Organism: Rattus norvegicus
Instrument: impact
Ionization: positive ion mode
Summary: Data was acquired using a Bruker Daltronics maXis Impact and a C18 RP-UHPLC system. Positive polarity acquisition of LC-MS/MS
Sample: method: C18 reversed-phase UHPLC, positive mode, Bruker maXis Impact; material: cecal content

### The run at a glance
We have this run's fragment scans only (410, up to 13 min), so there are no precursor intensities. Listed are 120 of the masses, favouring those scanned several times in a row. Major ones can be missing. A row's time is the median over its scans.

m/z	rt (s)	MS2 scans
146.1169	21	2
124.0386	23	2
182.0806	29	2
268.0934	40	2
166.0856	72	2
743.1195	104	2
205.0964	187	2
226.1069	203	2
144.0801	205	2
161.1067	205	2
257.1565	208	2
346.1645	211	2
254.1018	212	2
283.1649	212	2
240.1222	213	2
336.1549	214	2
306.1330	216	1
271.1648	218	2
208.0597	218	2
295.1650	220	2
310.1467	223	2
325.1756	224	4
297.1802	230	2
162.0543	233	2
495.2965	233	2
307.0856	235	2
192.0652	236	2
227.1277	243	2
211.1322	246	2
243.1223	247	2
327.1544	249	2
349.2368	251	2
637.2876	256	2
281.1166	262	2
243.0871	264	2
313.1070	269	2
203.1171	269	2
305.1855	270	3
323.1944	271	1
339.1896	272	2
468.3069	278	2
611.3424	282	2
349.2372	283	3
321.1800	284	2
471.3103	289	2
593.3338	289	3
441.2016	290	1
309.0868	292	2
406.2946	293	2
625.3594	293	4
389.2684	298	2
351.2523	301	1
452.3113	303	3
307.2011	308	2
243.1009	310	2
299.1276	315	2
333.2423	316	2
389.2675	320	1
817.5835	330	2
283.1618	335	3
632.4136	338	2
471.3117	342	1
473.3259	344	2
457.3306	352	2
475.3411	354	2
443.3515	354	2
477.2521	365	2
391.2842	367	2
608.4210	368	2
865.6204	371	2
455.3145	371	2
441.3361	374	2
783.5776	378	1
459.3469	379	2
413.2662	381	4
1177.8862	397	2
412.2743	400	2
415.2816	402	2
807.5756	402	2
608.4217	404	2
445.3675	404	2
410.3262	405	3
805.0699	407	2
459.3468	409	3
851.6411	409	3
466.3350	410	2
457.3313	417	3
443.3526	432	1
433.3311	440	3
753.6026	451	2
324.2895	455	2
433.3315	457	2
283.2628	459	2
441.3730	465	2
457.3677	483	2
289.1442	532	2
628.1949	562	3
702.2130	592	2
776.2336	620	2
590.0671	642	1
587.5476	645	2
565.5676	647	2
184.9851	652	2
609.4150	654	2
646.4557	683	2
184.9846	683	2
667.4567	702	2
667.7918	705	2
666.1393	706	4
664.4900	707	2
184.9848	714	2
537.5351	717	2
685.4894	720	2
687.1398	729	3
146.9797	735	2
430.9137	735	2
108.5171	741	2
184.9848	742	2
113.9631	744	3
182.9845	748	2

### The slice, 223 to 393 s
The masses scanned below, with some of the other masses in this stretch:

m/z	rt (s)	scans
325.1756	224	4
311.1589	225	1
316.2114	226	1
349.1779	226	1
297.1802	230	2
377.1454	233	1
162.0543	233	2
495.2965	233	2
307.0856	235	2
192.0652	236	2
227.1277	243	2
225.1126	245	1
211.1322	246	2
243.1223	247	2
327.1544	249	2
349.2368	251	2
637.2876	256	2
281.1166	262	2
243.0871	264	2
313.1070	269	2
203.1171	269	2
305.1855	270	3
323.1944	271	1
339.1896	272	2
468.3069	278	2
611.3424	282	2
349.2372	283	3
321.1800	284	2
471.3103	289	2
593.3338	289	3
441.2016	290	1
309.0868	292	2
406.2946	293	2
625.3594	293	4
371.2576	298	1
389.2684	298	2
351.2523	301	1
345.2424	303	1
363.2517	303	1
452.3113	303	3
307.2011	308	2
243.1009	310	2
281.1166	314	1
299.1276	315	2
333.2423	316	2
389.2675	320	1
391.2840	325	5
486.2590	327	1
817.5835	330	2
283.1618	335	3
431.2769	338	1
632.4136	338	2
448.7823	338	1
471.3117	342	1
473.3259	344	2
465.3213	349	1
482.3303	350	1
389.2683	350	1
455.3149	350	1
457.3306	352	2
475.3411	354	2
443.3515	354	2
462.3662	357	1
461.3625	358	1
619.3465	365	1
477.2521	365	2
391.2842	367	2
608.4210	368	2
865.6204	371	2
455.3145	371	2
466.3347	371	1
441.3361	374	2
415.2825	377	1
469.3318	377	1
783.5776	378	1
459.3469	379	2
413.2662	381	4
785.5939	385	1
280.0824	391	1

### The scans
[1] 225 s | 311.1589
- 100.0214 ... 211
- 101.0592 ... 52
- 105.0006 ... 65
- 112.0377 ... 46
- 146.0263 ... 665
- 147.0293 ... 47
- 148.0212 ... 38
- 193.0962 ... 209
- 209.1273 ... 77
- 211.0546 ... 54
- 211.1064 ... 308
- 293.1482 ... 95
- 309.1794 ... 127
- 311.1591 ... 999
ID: Mass differences fit H2O to 293.1482. Formula: undetermined. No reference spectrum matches.

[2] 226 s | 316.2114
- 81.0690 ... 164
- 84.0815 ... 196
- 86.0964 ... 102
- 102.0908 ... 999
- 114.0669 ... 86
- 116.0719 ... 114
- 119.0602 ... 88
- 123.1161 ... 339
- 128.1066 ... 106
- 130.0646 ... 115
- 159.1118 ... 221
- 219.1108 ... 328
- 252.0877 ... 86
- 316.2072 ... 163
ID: Best ion formula, uncertain: C16H30NO5+.
Ranked candidates for C16H29NO5 [M+H]+: COC(=O)CCC(=O)OCCN1C(C)(C)CC(O)CC1(C)C: 0.40; not listed: 0.60
Annotated peaks: m/z 316.2072 precursor; m/z 130.0646 C9H8N+; m/z 128.1066 C7H14NO+; m/z 123.1161 C9H15+; m/z 102.0908 C5H12NO+; m/z 86.0964 C5H12N+; m/z 81.0690 C6H9+

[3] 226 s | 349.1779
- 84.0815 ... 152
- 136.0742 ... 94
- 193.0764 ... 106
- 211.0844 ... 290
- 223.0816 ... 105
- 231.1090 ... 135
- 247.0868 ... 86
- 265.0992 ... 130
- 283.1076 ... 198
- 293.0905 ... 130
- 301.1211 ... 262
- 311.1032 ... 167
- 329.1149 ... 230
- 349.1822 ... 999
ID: Formula: undetermined. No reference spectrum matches.

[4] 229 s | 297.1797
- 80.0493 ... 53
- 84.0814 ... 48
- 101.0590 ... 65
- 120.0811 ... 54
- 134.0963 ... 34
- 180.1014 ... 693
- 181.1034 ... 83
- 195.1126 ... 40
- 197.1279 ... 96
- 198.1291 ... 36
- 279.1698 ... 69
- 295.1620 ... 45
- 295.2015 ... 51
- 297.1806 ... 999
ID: Composition C15H25N2O4+; not identified further.
Annotated peaks: m/z 297.1806 precursor; m/z 279.1698 C15H23N2O3+; m/z 197.1279 C10H17N2O2+; m/z 195.1126 C10H15N2O2+; m/z 180.1014 C10H14NO2+; m/z 134.0963 C9H12N+; m/z 120.0811 C8H10N+; m/z 101.0590 C5H9O2+; m/z 84.0814 C5H10N+; m/z 80.0493 C5H6N+

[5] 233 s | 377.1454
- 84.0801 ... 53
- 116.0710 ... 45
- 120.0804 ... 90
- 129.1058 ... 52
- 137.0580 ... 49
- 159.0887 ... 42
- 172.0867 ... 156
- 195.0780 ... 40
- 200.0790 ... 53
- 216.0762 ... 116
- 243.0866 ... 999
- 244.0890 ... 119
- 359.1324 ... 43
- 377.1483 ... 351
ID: [M+H]+ of C17H20N4O6, probably Riboflavin, Cc1cc2nc3c(=O)[nH]c(=O)nc-3n(CC(O)C(O)C(O)CO)c2cc1C. Class: Pteridines and derivatives.
Ranked candidates for C17H20N4O6 [M+H]+: Riboflavin, Cc1cc2nc3c(=O)[nH]c(=O)nc-3n(CC(O)C(O)C(O)CO)c2cc1C: 0.90; not listed: 0.10
Annotated peaks: m/z 377.1483 precursor; m/z 359.1324 C17H19N4O5+; m/z 216.0762 C11H10N3O2+; m/z 172.0867 C10H10N3+; m/z 120.0804 C8H10N+; m/z 116.0710 C5H10NO2+; m/z 84.0801 C5H10N+

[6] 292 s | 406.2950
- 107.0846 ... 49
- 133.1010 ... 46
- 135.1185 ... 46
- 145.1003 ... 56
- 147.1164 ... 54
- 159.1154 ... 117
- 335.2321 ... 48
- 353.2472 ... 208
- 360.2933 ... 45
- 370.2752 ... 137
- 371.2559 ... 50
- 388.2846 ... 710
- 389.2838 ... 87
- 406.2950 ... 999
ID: C24H40NO4+; most likely C24H39NO4 as [M+H]+. No structure assigned. Class: Steroids and steroid derivatives.
Ranked candidates for C24H39NO4 [M+H]+: CC(CCC(=O)O)C1CCC2C3C(=NO)CC4CC(O)CCC4(C)C3CCC12C: 0.13; CC(CCC(=O)O)C1CCC2C3NC(=O)CC4CC(O)CCC4(C)C3CCC12C: 0.10; CC(CCC(=O)O)C1CCC2C3CCC4CC(O)CCC4(C)C3CC(=O)NC12C: 0.06; CC(CCC(=O)O)C1CCC2C3C(N)C(=O)C4CC(O)CCC4(C)C3CCC12C (in silico): 0.06; CC(CCC(=O)O)C1CCC2C1(C)CCC1C3(C)CCC(O)CC3CC(=O)C12N: 0.04; not listed: 0.61
Annotated peaks: m/z 406.2950 precursor; m/z 388.2846 C24H38NO3+; m/z 371.2559 C24H35O3+; m/z 353.2472 C24H33O2+; m/z 159.1154 C12H15+; m/z 147.1164 C11H15+; m/z 145.1003 C11H13+; m/z 133.1010 C10H13+; m/z 107.0846 C8H11+

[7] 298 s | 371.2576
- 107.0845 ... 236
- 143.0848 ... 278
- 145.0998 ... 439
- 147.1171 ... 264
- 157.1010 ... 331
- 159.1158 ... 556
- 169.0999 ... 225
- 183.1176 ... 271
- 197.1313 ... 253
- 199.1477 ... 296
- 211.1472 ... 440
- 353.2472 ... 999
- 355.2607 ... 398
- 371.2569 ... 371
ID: Composition C24H35O3+; not identified further. Class: Steroids and steroid derivatives.
Annotated peaks: m/z 371.2569 precursor; m/z 353.2472 C24H33O2+; m/z 211.1472 C16H19+; m/z 199.1477 C15H19+; m/z 197.1313 C15H17+; m/z 169.0999 C13H13+; m/z 159.1158 C12H15+; m/z 157.1010 C12H13+; m/z 147.1171 C11H15+; m/z 145.0998 C11H13+; m/z 143.0848 C11H11+; m/z 107.0845 C8H11+

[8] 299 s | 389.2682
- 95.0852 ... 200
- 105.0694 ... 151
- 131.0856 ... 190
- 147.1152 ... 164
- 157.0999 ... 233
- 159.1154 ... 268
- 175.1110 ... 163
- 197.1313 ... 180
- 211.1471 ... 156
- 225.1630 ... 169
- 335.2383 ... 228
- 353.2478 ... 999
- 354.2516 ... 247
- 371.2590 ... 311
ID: Level 2: 3alpha,6beta,7beta,12alpha-Tetrahydroxy-5beta-cholan-24-oic Acid | C24H40O6 | [M+H-2H2O]+ | CC(CCC(=O)O)C1CCC2C3C(O)C(O)C4CC(O)CCC4(C)C3CC(O)C12C No standard was run, so an isomer is possible. Class: Lipids and lipid-like molecules / Steroids and steroid derivatives.
Annotated peaks: m/z 353.2478 C24H33O2+; m/z 225.1630 C17H21+; m/z 211.1471 C16H19+; m/z 197.1313 C15H17+; m/z 175.1110 C12H15O+; m/z 159.1154 C12H15+; m/z 157.0999 C12H13+; m/z 131.0856 C10H11+; m/z 105.0694 C8H9+; m/z 95.0852 C7H11+

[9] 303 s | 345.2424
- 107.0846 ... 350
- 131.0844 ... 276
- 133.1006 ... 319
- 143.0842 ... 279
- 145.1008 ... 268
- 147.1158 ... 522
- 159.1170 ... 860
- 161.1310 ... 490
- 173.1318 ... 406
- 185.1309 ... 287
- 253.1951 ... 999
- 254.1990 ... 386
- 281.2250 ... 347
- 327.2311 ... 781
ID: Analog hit: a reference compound | CC1(C(=O)O)CCCC2(C)C1CCC13CC(CCC21)C1(CO)OC31 | [M+H-H2O]+ | delta +28.0313 | +C2H4. That gives C22H33O3+. The formula is firmer than the structure.
Annotated peaks: m/z 327.2311 C22H31O2+; m/z 281.2250 C21H29+; m/z 253.1951 C19H25+; m/z 185.1309 C14H17+; m/z 173.1318 C13H17+; m/z 161.1310 C12H17+; m/z 159.1170 C12H15+; m/z 147.1158 C11H15+; m/z 145.1008 C11H13+; m/z 143.0842 C11H11+; m/z 133.1006 C10H13+; m/z 131.0844 C10H11+; m/z 107.0846 C8H11+

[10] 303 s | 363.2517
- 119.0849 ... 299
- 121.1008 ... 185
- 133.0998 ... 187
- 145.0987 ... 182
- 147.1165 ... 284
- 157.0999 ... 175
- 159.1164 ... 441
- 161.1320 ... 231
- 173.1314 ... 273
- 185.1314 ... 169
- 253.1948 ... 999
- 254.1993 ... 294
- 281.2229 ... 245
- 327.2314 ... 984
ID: C22H35O4+; most likely C22H34O4 as [M+H]+. No structure assigned. Class: Steroids and steroid derivatives.
Ranked candidates: Dinorhyocholic acid, CC(C(=O)O)C1CCC2C3C(O)C(O)C4CC(O)CCC4(C)C3CCC12C as [M+H-H2O]+: 0.12; CC1C(=O)OC2CC3C4CCC5CC(O)C(O)CC5(C)C4CCC3(C)C21 as [M+H]+: 0.09; CC(C(=O)O)C1CCC2C3CCC4CC(O)CCC4(C)C3C(=O)CC12C as [M+H]+: 0.08; Dinoravicholic acid, CC(C(=O)O)C1C(O)CC2C3C(O)CC4CC(O)CCC4(C)C3CCC21C as [M+H-H2O]+: 0.07; not listed: 0.64
Annotated peaks: m/z 327.2314 C22H31O2+; m/z 253.1948 C19H25+; m/z 185.1314 C14H17+; m/z 173.1314 C13H17+; m/z 161.1320 C12H17+; m/z 159.1164 C12H15+; m/z 157.0999 C12H13+; m/z 147.1165 C11H15+; m/z 133.0998 C10H13+; m/z 121.1008 C9H13+; m/z 119.0849 C9H11+

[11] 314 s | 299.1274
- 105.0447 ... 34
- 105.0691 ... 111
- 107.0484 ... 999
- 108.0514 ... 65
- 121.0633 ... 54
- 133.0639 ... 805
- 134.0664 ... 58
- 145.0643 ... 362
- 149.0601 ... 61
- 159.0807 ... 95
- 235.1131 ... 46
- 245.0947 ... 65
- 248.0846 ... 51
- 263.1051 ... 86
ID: [M+H]+ of Enterolactone (C18H18O4); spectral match. O=C1OCC(Cc2cccc(O)c2)C1Cc1cccc(O)c1. Belongs to Lignans, neolignans and related compounds / Furanoid lignans.
Annotated peaks: m/z 263.1051 C18H15O2+; m/z 245.0947 C18H13O+; m/z 159.0807 C11H11O+; m/z 149.0601 C9H9O2+; m/z 145.0643 C10H9O+; m/z 133.0639 C9H9O+; m/z 107.0484 C7H7O+ (*Cc1cccc(O)c1); m/z 105.0691 C8H9+

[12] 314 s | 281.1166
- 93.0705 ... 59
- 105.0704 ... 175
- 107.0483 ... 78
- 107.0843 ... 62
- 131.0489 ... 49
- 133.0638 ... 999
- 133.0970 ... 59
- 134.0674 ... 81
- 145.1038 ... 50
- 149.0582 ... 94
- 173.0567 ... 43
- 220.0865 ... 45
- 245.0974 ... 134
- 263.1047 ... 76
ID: Composition C18H17O3+; not identified further. Class: Furanoid lignans.
Annotated peaks: m/z 263.1047 C18H15O2+; m/z 149.0582 C9H9O2+; m/z 133.0638 C9H9O+; m/z 131.0489 C9H7O+; m/z 107.0843 C8H11+; m/z 107.0483 C7H7O+; m/z 105.0704 C8H9+

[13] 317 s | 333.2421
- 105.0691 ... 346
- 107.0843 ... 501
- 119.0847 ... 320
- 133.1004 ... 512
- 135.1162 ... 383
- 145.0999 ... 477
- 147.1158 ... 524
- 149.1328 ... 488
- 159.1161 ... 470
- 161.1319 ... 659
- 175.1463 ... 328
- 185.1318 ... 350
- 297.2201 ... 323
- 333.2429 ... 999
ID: C21H33O3+; most likely C21H32O3 as [M+H]+. No structure assigned. Class: Steroids and steroid derivatives.
Ranked candidates for C21H32O3 [M+H]+: CC12CCC3C(CCC4CC(O)CCC43C)C1CC=C2C(=O)CO (in silico): 0.10; Alfaxalone, CC(=O)C1CCC2C3CCC4CC(O)CCC4(C)C3C(=O)CC12C: 0.07; CC(=O)C1=CC(O)C2C3CCC4CC(O)CCC4(C)C3CCC12C: 0.06; CC(=O)C1CC2C3CCC4CC(O)CCC4(C)C3CCC2(C)C1=O: 0.04; CC(=O)C12OC1CC1C3CCC4CC(O)CCC4(C)C3CCC12C: 0.03; not listed: 0.70
Annotated peaks: m/z 333.2429 precursor; m/z 297.2201 C21H29O+; m/z 185.1318 C14H17+; m/z 161.1319 C12H17+; m/z 159.1161 C12H15+; m/z 149.1328 C11H17+; m/z 147.1158 C11H15+; m/z 145.0999 C11H13+; m/z 135.1162 C10H15+; m/z 133.1004 C10H13+; m/z 119.0847 C9H11+; m/z 107.0843 C8H11+; m/z 105.0691 C8H9+

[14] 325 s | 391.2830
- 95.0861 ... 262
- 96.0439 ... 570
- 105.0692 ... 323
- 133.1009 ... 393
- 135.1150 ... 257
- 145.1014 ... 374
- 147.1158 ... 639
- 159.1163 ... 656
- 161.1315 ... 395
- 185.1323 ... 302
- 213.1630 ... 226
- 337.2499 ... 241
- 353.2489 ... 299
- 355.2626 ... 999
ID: Composition C24H39O4+; not identified further. Class: Steroids and steroid derivatives.
Annotated peaks: m/z 355.2626 C24H35O2+; m/z 337.2499 C24H33O+; m/z 213.1630 C16H21+; m/z 185.1323 C14H17+; m/z 161.1315 C12H17+; m/z 159.1163 C12H15+; m/z 147.1158 C11H15+; m/z 145.1014 C11H13+; m/z 133.1009 C10H13+; m/z 105.0692 C8H9+; m/z 95.0861 C7H11+

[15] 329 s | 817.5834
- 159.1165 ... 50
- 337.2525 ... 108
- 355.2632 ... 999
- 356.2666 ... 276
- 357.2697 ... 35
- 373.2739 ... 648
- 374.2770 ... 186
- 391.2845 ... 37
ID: Composition C48H81O10+; not identified further. Class: Steroids and steroid derivatives.
Annotated peaks: m/z 373.2739 C24H37O3+; m/z 355.2632 C24H35O2+; m/z 337.2525 C24H33O+; m/z 159.1165 C12H15+

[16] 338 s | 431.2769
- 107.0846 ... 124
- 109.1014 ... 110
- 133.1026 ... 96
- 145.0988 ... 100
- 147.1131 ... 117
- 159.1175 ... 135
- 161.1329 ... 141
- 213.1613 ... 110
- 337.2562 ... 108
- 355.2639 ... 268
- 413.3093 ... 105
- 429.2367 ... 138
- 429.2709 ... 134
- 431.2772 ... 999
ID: Best ion formula, uncertain: C24H40NaO5+.

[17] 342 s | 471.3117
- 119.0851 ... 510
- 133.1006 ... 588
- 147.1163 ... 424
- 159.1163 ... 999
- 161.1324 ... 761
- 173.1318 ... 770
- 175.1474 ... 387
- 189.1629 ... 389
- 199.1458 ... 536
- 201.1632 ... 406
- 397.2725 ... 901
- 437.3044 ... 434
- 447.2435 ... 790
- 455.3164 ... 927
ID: Best ion formula, uncertain: C29H43O5+. Another ion of the same compound would help confirm this.
Annotated peaks: m/z 397.2725 C26H37O3+; m/z 201.1632 C15H21+; m/z 189.1629 C14H21+; m/z 175.1474 C13H19+; m/z 173.1318 C13H17+; m/z 161.1324 C12H17+; m/z 159.1163 C12H15+; m/z 147.1163 C11H15+; m/z 133.1006 C10H13+; m/z 119.0851 C9H11+

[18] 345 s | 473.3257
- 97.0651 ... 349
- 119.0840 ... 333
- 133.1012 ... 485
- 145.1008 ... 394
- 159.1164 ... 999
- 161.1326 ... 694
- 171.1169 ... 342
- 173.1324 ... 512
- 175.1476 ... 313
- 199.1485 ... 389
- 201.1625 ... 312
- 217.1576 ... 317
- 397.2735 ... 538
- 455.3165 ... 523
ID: Composition C29H45O5+; not identified further.
Annotated peaks: m/z 397.2735 C26H37O3+; m/z 217.1576 C15H21O+; m/z 201.1625 C15H21+; m/z 175.1476 C13H19+; m/z 173.1324 C13H17+; m/z 171.1169 C13H15+; m/z 161.1326 C12H17+; m/z 159.1164 C12H15+; m/z 145.1008 C11H13+; m/z 133.1012 C10H13+; m/z 97.0651 C6H9O+

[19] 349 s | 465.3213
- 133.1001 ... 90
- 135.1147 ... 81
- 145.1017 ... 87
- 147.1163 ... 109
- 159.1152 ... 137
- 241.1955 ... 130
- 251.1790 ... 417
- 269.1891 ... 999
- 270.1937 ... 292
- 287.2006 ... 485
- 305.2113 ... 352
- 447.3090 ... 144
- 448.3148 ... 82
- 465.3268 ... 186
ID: Mass differences fit H2O to 447.3090. Low-mass fragments fit 147.1163 C11H15+, 133.1001 C10H13+. Formula: undetermined. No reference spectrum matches.

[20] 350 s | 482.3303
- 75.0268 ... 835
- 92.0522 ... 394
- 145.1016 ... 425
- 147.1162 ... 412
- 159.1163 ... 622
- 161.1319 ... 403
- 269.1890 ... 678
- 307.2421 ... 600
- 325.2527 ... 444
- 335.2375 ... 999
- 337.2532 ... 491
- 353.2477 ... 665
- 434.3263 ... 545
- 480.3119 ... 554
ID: C27H48NO4S+; most likely C27H47NO4S as [M+H]+. No structure assigned. Class: Steroids and steroid derivatives.
Ranked candidates for C27H47NO4S [M+H]+: CSCCNC(=O)CCC(C)C1CCC2C3C(O)C(O)C4CC(O)CCC4(C)C3CCC12C: 0.50; CSCCNC(=O)CCC(C)C1CCC2C3C(O)CC4CC(O)CCC4(C)C3CC(O)C12C: 0.09; not listed: 0.41
Annotated peaks: m/z 434.3263 C26H44NO4+; m/z 161.1319 C12H17+; m/z 159.1163 C12H15+; m/z 147.1162 C11H15+; m/z 145.1016 C11H13+; m/z 92.0522 C3H10NS+; m/z 75.0268 C3H7S+

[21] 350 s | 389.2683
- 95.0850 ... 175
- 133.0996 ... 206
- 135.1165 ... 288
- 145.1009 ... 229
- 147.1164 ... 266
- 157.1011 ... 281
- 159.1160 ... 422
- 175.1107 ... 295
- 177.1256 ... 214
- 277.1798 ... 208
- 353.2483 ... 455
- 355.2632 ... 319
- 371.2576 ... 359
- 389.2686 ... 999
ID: Composition C24H37O4+; not identified further. Class: Steroids and steroid derivatives.
Annotated peaks: m/z 389.2686 precursor; m/z 371.2576 C24H35O3+; m/z 277.1798 C17H25O3+; m/z 175.1107 C12H15O+; m/z 159.1160 C12H15+; m/z 157.1011 C12H13+; m/z 147.1164 C11H15+; m/z 145.1009 C11H13+; m/z 135.1165 C10H15+; m/z 95.0850 C7H11+

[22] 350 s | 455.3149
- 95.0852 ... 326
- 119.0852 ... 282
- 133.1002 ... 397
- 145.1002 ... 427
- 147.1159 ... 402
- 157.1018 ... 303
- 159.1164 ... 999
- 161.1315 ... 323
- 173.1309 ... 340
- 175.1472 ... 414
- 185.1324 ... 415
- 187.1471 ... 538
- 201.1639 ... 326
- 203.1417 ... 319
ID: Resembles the [M+H-H2O]+ spectrum of Asiatic Acid (CC1CCC2(C(=O)O)CCC3(C)C(=CCC4C5(C)CC(O)C(O)C(C)(CO)C5CCC43C)C2C1C, m/z 471.3469); the precursor differs by -CH4. Ion formula C29H43O4+. Treat the relationship as a lead only.
Annotated peaks: m/z 203.1417 C14H19O+; m/z 201.1639 C15H21+; m/z 187.1471 C14H19+; m/z 185.1324 C14H17+; m/z 175.1472 C13H19+; m/z 173.1309 C13H17+; m/z 161.1315 C12H17+; m/z 159.1164 C12H15+; m/z 147.1159 C11H15+; m/z 145.1002 C11H13+; m/z 133.1002 C10H13+; m/z 119.0852 C9H11+; m/z 95.0852 C7H11+

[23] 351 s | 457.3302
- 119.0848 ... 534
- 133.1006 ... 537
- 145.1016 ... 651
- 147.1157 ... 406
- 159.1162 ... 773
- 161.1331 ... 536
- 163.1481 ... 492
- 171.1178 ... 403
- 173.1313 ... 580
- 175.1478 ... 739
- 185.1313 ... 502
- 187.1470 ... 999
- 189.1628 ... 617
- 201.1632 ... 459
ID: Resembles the [M+H]+ spectrum of Dumortierigenin (CC1(C)CC(O)C23CC(OC2=O)C2(C)C(=CCC4C5(C)CCC(O)C(C)(C)C5CCC42C)C3C1, m/z 471.3469); the precursor differs by -CH2. Formula C29H44O4, [M+H]+. The link is tentative.
Annotated peaks: m/z 201.1632 C15H21+; m/z 189.1628 C14H21+; m/z 187.1470 C14H19+; m/z 185.1313 C14H17+; m/z 175.1478 C13H19+; m/z 173.1313 C13H17+; m/z 163.1481 C12H19+; m/z 159.1162 C12H15+; m/z 147.1157 C11H15+; m/z 145.1016 C11H13+; m/z 133.1006 C10H13+; m/z 119.0848 C9H11+

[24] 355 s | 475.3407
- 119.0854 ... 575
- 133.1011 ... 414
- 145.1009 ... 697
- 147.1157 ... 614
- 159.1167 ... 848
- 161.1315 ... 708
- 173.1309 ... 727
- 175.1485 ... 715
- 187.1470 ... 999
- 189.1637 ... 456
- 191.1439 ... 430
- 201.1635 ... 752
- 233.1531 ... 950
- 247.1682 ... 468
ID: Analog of ilexgeninA (CC1CCC2(C(=O)O)CCC3(C)C(=CCC4C5(C)CCC(O)C(C)(C(=O)O)C5CCC43C)C2C1(C)O); mass difference -27.9949, -CO. Likely C29H46O5, observed as [M+H]+. The link is tentative.
Annotated peaks: m/z 247.1682 C16H23O2+; m/z 201.1635 C15H21+; m/z 189.1637 C14H21+; m/z 187.1470 C14H19+; m/z 175.1485 C13H19+; m/z 173.1309 C13H17+; m/z 161.1315 C12H17+; m/z 159.1167 C12H15+; m/z 147.1157 C11H15+; m/z 145.1009 C11H13+; m/z 133.1011 C10H13+; m/z 119.0854 C9H11+

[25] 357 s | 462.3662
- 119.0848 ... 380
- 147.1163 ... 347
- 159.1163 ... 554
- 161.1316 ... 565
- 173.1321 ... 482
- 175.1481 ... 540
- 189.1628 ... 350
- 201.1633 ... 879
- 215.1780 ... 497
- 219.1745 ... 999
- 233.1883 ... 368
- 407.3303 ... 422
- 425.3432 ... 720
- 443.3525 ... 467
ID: Best ion formula, uncertain: C29H49O4+. The selected precursor is its M+1 isotope peak.

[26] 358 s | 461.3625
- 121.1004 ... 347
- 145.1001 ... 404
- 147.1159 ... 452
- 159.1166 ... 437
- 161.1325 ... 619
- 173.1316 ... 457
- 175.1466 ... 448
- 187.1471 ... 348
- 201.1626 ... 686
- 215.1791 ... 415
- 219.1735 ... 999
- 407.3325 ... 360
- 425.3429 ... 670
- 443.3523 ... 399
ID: Composition C29H49O4+; not identified further.
Annotated peaks: m/z 443.3523 C29H47O3+; m/z 219.1735 C15H23O+; m/z 215.1791 C16H23+; m/z 201.1626 C15H21+; m/z 187.1471 C14H19+; m/z 175.1466 C13H19+; m/z 173.1316 C13H17+; m/z 161.1325 C12H17+; m/z 159.1166 C12H15+; m/z 147.1159 C11H15+; m/z 145.1001 C11H13+; m/z 121.1004 C9H13+

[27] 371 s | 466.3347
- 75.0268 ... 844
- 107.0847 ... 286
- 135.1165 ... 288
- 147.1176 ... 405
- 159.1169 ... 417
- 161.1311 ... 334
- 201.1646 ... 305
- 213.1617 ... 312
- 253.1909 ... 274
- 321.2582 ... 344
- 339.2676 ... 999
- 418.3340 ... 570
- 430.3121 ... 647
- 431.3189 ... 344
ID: C27H48NO3S+; most likely C27H47NO3S as [M+H]+. No structure assigned. Class: Steroids and steroid derivatives.
Annotated peaks: m/z 431.3189 C27H45NOS+•; m/z 430.3121 C27H44NOS+; m/z 339.2676 C24H35O+; m/z 161.1311 C12H17+; m/z 159.1169 C12H15+; m/z 135.1165 C10H15+; m/z 107.0847 C8H11+; m/z 75.0268 C3H7S+

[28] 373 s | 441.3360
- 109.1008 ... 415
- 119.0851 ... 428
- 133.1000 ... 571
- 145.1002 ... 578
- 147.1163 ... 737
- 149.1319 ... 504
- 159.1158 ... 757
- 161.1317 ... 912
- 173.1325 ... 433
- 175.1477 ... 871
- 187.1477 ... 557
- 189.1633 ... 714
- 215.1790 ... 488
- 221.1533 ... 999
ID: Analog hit: 24-oxocholesterol (LMST01010133) | CC(C)C(=O)CCC(C)C1CCC2C3CC=C4CC(O)CCC4(C)C3CCC12C | [M+H-H2O]+ | delta +58.0055 | +C2H2O2. That gives C29H45O3+. The formula is firmer than the structure.
Annotated peaks: m/z 221.1533 C14H21O2+; m/z 215.1790 C16H23+; m/z 189.1633 C14H21+; m/z 187.1477 C14H19+; m/z 175.1477 C13H19+; m/z 173.1325 C13H17+; m/z 161.1317 C12H17+; m/z 159.1158 C12H15+; m/z 149.1319 C11H17+; m/z 147.1163 C11H15+; m/z 145.1002 C11H13+; m/z 133.1000 C10H13+; m/z 119.0851 C9H11+; m/z 109.1008 C8H13+

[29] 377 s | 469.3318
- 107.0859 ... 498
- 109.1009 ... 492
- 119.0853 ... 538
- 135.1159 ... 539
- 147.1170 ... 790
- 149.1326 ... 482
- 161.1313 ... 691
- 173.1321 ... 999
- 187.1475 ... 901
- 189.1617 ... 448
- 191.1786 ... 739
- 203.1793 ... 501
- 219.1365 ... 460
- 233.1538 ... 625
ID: Level 3: related to the [M+H-H2O]+ ion of 3-O-acetyl-11-hydroxy-beta-boswellic acid, CC(=O)OC1CCC2(C)C(CCC3(C)C2C(O)C=C2C4C(C)C(C)CCC4(C)CCC23C)C1(C)C(=O)O, with -C2H4 (-28.0313 Da). Ion formula C30H45O4+. The scaffold is a hypothesis.
Annotated peaks: m/z 233.1538 C15H21O2+; m/z 219.1365 C14H19O2+; m/z 203.1793 C15H23+; m/z 191.1786 C14H23+; m/z 187.1475 C14H19+; m/z 173.1321 C13H17+; m/z 161.1313 C12H17+; m/z 149.1326 C11H17+; m/z 147.1170 C11H15+; m/z 135.1159 C10H15+; m/z 119.0853 C9H11+; m/z 109.1009 C8H13+; m/z 107.0859 C8H11+

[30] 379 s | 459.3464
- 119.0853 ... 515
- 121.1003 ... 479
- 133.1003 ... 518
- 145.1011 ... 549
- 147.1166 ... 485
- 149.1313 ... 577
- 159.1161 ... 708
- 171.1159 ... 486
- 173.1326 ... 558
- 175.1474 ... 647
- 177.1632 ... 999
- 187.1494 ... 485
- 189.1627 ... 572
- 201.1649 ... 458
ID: Composition C29H47O4+; not identified further. Class: Prenol lipids.
Annotated peaks: m/z 189.1627 C14H21+; m/z 177.1632 C13H21+; m/z 175.1474 C13H19+; m/z 173.1326 C13H17+; m/z 171.1159 C13H15+; m/z 159.1161 C12H15+; m/z 149.1313 C11H17+; m/z 147.1166 C11H15+; m/z 145.1011 C11H13+; m/z 133.1003 C10H13+; m/z 121.1003 C9H13+; m/z 119.0853 C9H11+

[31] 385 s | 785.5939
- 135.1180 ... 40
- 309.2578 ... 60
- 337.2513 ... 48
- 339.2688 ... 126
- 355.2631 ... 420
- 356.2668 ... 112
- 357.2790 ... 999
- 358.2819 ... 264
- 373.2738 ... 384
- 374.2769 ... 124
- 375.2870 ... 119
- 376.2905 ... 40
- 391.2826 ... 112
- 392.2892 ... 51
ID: Composition C48H81O8+; not identified further. Class: Steroids and steroid derivatives.
Annotated peaks: m/z 391.2826 C24H39O4+; m/z 375.2870 C24H39O3+; m/z 373.2738 C24H37O3+; m/z 357.2790 C24H37O2+; m/z 355.2631 C24H35O2+; m/z 339.2688 C24H35O+; m/z 337.2513 C24H33O+; m/z 309.2578 C23H33+

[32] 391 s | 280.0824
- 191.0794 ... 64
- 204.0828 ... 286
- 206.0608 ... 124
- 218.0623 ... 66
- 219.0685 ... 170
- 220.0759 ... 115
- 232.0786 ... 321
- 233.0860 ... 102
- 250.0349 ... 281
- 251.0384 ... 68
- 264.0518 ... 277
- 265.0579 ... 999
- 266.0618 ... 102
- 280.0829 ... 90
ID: Mass differences fit CH4S to 232.0786. Candidate ion formulas, none certain: C14H18NOS2+ 0.76. If right, neutral C14H17NOS2, [M+H]+. Under C14H18NOS2+: fragment formulas: 250.0349 C12H12NOS2+, 232.0786 C13H14NOS+, 218.0623 C12H12NOS+, 204.0828 C12H14NS+. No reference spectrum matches.

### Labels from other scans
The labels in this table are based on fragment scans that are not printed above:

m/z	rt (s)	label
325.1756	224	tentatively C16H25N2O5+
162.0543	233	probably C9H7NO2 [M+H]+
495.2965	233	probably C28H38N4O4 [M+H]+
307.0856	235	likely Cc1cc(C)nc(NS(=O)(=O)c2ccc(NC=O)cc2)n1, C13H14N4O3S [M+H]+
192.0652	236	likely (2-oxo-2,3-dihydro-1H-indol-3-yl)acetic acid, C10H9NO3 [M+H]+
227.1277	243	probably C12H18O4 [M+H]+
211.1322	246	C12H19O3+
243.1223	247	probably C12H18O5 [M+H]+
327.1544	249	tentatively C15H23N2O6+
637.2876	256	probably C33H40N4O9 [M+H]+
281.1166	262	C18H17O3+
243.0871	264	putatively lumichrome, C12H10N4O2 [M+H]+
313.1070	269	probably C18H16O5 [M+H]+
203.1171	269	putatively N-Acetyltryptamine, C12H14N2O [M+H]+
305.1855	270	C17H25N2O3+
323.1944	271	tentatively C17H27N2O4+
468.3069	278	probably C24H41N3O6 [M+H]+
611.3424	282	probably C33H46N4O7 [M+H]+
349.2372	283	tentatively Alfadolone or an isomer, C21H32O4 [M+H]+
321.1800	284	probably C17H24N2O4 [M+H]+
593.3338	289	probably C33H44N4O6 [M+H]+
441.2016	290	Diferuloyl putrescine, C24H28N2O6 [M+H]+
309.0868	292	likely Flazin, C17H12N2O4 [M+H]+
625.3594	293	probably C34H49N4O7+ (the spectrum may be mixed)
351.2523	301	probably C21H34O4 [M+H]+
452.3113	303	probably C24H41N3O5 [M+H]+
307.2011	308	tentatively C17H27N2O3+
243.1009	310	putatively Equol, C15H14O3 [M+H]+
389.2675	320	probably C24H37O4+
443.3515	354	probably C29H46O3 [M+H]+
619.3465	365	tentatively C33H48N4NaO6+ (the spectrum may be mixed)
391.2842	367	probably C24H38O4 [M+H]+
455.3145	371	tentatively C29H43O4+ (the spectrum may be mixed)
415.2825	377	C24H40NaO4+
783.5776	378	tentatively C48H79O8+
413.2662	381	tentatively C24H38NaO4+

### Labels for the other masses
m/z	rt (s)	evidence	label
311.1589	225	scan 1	unknown
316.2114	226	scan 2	tentatively C16H30NO5+
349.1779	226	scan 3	unknown
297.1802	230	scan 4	C15H25N2O4+
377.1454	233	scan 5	likely Riboflavin, C17H20N4O6 [M+H]+
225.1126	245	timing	probably [M+H-H2O]+ of the molecule that gives 243.1223 (C12H18O5)
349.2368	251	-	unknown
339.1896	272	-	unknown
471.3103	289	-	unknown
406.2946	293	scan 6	probably C24H39NO4 [M+H]+
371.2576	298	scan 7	C24H35O3+
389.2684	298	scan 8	putatively 3alpha,6beta,7beta,12alpha-Tetrahydroxy-5beta-cholan-24-oic Acid, C24H40O6 [M+H-2H2O]+
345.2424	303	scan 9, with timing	probably [M+H-H2O]+ of the molecule that gives 363.2517 (C22H34O4)
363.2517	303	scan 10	probably C22H34O4 [M+H]+
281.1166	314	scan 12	C18H17O3+
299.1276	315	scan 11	putatively Enterolactone, C18H18O4 [M+H]+
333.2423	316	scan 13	probably C21H32O3 [M+H]+
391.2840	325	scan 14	C24H39O4+
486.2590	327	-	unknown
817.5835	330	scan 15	C48H81O10+
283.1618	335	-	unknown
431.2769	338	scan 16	tentatively C24H40NaO5+
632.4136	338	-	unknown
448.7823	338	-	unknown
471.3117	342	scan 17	tentatively C29H43O5+
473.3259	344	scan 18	C29H45O5+
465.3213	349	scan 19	unknown
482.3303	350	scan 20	probably C27H47NO4S [M+H]+
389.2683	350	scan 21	C24H37O4+
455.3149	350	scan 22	C29H43O4+
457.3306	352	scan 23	probably C29H44O4 [M+H]+
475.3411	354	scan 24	probably C29H46O5 [M+H]+
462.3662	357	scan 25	perhaps an isotope peak of C29H49O4+
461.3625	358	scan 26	C29H49O4+
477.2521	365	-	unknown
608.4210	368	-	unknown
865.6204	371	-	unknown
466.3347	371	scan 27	probably C27H47NO3S [M+H]+
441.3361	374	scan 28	C29H45O3+
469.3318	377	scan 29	C30H45O4+
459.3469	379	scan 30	C29H47O4+
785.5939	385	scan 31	C48H81O8+
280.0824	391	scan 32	unknown

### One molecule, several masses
- At 247 s, 2 masses probably come from one molecule, C12H18O5: 243.1223 [M+H]+ and 225.1126 [M+H-H2O]+.
- At 303 s, 2 masses probably come from one molecule, C22H34O4: 363.2517 [M+H]+ and 345.2424 [M+H-H2O]+.